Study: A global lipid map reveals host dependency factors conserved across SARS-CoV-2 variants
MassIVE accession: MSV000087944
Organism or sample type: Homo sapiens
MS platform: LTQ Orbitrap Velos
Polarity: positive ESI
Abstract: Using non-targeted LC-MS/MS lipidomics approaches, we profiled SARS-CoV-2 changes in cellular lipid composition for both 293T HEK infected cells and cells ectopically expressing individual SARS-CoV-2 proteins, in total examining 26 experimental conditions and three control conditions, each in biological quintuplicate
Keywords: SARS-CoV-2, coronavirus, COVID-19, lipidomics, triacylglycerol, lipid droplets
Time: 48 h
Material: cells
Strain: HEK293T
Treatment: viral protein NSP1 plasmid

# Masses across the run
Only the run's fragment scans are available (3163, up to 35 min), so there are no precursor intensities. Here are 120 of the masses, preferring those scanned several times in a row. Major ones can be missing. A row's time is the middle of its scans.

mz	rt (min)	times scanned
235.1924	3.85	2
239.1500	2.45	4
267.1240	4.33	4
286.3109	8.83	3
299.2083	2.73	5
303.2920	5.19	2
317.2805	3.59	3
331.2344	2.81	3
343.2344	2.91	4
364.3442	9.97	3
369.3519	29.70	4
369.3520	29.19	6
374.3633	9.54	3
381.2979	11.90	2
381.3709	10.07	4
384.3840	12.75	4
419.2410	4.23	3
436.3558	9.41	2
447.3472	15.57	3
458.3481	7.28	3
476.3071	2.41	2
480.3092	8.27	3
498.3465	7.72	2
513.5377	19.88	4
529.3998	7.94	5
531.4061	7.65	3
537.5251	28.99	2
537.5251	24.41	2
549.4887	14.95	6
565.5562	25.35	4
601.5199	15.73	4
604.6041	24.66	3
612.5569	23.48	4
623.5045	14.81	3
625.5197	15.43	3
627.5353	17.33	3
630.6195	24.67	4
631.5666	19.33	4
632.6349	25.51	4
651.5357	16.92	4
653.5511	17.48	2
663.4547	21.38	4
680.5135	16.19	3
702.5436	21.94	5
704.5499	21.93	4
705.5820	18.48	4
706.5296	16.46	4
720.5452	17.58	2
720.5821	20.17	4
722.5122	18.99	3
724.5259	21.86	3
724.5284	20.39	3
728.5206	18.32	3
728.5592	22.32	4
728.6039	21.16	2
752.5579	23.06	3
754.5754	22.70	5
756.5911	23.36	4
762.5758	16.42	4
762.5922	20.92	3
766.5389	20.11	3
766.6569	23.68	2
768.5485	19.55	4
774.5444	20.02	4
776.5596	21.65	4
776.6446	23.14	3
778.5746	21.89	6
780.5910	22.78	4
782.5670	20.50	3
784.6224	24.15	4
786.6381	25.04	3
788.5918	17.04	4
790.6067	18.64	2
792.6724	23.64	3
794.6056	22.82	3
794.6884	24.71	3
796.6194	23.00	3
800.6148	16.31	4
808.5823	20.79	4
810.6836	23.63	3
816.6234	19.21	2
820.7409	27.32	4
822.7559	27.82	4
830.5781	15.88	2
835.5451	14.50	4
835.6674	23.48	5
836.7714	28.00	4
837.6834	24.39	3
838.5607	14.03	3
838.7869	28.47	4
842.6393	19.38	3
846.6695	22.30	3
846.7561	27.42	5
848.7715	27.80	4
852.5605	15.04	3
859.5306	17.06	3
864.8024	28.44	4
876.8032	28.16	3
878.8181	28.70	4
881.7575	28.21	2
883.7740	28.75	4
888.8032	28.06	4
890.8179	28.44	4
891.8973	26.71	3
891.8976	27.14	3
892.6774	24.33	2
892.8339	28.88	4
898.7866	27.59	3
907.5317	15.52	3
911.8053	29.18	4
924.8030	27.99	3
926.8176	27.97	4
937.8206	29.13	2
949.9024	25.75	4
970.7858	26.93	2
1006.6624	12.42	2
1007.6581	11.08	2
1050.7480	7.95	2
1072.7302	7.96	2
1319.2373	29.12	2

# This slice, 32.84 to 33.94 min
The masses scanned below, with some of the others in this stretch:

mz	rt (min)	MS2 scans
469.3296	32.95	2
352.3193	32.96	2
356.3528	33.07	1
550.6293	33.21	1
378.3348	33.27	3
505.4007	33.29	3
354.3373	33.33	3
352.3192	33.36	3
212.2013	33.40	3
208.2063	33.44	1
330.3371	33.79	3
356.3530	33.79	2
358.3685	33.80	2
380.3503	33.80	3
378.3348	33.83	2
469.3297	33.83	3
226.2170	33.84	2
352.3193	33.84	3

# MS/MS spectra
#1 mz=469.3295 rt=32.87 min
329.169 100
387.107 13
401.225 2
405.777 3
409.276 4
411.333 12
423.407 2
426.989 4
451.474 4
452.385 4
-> Ion formula probably C28H46NaO4+. A better scan would help confirm this.

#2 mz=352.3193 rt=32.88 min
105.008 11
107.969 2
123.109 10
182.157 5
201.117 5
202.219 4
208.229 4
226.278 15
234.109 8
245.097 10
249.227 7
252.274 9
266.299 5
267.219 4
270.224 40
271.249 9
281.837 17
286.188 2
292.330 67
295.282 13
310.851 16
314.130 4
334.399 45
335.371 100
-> Ion formula probably C20H43NNaO2+. This ion alone may not settle the call. Some main peaks are unassigned, so the spectrum may be mixed.

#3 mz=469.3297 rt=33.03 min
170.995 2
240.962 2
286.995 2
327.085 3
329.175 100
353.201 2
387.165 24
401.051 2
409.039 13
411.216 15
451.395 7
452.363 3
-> Ion formula probably C28H46NaO4+. A better scan would help confirm this.

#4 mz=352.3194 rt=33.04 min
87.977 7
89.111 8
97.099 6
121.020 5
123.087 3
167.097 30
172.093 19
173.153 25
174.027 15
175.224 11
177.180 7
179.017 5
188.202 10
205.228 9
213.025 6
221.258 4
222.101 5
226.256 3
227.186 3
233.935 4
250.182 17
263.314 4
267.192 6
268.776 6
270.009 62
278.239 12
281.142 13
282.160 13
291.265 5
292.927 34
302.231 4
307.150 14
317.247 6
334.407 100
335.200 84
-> Ion formula probably C20H43NNaO2+. This ion alone may not settle the call. Some main peaks are unassigned, so the spectrum may be mixed.

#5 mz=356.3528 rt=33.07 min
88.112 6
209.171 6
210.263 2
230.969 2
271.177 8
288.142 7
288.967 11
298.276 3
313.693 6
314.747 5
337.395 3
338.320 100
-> Ion formula C22H46NO2+; adduct and structure open.

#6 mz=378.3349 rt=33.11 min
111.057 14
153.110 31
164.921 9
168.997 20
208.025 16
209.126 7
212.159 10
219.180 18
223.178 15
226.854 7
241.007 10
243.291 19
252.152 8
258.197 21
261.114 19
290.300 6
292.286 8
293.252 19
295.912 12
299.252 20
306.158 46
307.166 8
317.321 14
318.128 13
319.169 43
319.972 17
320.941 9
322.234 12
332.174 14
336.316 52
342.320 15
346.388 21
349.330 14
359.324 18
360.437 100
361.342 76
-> Ion formula C22H45NNaO2+; adduct and structure open. This ion alone may not settle the call. Some main peaks are unassigned, so the spectrum may be mixed.

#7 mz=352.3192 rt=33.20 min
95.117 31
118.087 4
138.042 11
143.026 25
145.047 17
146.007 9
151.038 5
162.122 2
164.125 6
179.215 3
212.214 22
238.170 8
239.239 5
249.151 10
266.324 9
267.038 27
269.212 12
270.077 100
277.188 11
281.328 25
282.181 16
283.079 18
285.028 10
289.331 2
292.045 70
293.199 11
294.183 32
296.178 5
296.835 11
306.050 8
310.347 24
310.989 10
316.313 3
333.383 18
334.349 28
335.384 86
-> Ion formula probably C20H43NNaO2+. This ion alone may not settle the call. Some main peaks are unassigned, so the spectrum may be mixed.

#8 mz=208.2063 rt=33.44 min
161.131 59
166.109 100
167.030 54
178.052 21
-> Ion formula probably C14H26N+. Some main peaks are unassigned, so the spectrum may be mixed.

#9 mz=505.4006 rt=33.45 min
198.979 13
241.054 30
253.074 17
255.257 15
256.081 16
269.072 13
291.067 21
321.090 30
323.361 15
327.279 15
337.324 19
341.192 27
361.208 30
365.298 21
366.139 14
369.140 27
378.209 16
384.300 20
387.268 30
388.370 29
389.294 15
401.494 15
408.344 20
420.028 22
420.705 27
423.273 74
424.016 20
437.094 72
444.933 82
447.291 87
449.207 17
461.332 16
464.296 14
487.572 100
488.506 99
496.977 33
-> Ion formula probably C30H53N2O4+. A better scan would help confirm this. Some main peaks are unassigned, so the spectrum may be mixed.

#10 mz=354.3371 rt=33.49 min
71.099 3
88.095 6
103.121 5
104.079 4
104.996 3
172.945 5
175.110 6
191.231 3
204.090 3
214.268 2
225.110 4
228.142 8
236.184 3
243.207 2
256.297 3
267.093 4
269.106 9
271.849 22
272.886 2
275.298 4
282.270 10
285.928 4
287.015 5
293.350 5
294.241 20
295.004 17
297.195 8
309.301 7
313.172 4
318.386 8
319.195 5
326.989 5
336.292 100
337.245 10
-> Ion formula probably C22H44NO2+. Some main peaks are unassigned, so the spectrum may be mixed.

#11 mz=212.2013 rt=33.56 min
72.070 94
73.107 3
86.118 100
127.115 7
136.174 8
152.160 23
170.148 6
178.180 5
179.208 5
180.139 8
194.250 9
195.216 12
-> Ion formula probably C13H26NO+. A better scan would help confirm this. Some main peaks are unassigned, so the spectrum may be mixed.

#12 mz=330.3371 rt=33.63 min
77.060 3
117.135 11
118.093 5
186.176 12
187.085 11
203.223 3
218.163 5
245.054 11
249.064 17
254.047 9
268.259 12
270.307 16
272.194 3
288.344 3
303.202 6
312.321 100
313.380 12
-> Ion formula probably C20H44NO2+. Some main peaks are unassigned, so the spectrum may be mixed.

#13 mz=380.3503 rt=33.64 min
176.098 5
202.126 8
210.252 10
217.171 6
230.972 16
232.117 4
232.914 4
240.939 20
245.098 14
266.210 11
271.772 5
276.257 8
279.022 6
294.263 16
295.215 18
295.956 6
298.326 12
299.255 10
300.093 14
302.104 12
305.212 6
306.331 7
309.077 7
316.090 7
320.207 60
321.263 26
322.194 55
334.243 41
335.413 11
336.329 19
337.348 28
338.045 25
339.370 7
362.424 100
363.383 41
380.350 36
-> Ion formula probably C22H47NNaO2+. This ion alone may not settle the call. Some main peaks are unassigned, so the spectrum may be mixed.

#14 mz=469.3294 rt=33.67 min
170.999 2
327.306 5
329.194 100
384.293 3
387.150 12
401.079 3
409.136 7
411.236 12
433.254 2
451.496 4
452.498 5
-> Ion formula probably C28H46NaO4+. A better scan would help confirm this. Some main peaks are unassigned, so the spectrum may be mixed.

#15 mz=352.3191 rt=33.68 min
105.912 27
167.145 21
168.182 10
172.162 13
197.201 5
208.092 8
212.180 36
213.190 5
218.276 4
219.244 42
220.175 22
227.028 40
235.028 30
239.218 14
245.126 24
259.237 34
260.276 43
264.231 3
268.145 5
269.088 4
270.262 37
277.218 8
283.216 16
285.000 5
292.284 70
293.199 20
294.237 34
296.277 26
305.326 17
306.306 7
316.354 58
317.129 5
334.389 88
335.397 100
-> Ion formula probably C20H43NNaO2+. This ion alone may not settle the call. Some main peaks are unassigned, so the spectrum may be mixed.

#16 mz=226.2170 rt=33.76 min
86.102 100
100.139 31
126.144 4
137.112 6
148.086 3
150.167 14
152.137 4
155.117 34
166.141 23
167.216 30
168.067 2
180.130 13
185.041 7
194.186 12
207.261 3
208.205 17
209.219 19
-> Ion formula probably C14H28NO+. A better scan would help confirm this. Some main peaks are unassigned, so the spectrum may be mixed.

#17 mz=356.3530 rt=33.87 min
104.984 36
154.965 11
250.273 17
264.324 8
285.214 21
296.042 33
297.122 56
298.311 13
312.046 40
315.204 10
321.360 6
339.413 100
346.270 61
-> Ion formula C22H46NO2+; adduct and structure open. A better scan would help confirm this. Some main peaks are unassigned, so the spectrum may be mixed.

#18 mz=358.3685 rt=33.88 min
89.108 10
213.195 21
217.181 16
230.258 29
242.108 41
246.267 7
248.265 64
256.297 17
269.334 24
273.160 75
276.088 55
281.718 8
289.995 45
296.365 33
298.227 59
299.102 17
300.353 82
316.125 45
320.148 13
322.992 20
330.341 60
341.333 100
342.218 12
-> Ion formula probably C22H48NO2+. Some main peaks are unassigned, so the spectrum may be mixed.

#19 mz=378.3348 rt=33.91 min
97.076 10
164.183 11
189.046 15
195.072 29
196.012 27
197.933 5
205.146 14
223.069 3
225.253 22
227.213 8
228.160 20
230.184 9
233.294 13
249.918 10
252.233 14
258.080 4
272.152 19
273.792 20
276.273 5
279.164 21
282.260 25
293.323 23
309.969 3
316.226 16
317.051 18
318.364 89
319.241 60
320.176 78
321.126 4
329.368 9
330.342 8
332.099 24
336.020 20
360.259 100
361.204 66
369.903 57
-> Ion formula C22H45NNaO2+; adduct and structure open. This ion alone may not settle the call. Some main peaks are unassigned, so the spectrum may be mixed.

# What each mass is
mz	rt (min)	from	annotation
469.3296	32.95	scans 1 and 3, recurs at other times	tentatively C28H46NaO4+ (perhaps background, or a peak's tail)
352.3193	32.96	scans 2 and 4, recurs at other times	tentatively C20H43NNaO2+ (the spectrum may be mixed) (perhaps background, or a peak's tail)
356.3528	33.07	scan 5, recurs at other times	probably C22H46NO2+ (perhaps background, or a peak's tail)
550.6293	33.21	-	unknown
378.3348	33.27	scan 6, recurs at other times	probably C22H45NNaO2+ (the spectrum may be mixed) (perhaps background, or a peak's tail)
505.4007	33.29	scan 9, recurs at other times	tentatively C30H53N2O4+ (the spectrum may be mixed) (perhaps background, or a peak's tail)
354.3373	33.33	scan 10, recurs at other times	tentatively C22H44NO2+ (the spectrum may be mixed) (perhaps background, or a peak's tail)
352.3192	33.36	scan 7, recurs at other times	tentatively C20H43NNaO2+ (the spectrum may be mixed) (perhaps background, or a peak's tail)
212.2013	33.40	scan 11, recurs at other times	tentatively C13H26NO+ (the spectrum may be mixed) (perhaps background, or a peak's tail)
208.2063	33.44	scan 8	tentatively C14H26N+ (the spectrum may be mixed)
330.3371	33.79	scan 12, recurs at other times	tentatively C20H44NO2+ (the spectrum may be mixed) (perhaps background, or a peak's tail)
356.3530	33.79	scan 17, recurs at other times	probably C22H46NO2+ (the spectrum may be mixed) (perhaps background, or a peak's tail)
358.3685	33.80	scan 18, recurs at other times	tentatively C22H48NO2+ (the spectrum may be mixed) (perhaps background, or a peak's tail)
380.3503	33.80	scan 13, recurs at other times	tentatively C22H47NNaO2+ (the spectrum may be mixed) (perhaps background, or a peak's tail)
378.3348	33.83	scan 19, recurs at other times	probably C22H45NNaO2+ (the spectrum may be mixed) (perhaps background, or a peak's tail)
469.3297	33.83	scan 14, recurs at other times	tentatively C28H46NaO4+ (the spectrum may be mixed) (perhaps background, or a peak's tail)
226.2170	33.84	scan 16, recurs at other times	tentatively C14H28NO+ (the spectrum may be mixed) (perhaps background, or a peak's tail)
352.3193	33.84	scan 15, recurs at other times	tentatively C20H43NNaO2+ (the spectrum may be mixed) (perhaps background, or a peak's tail)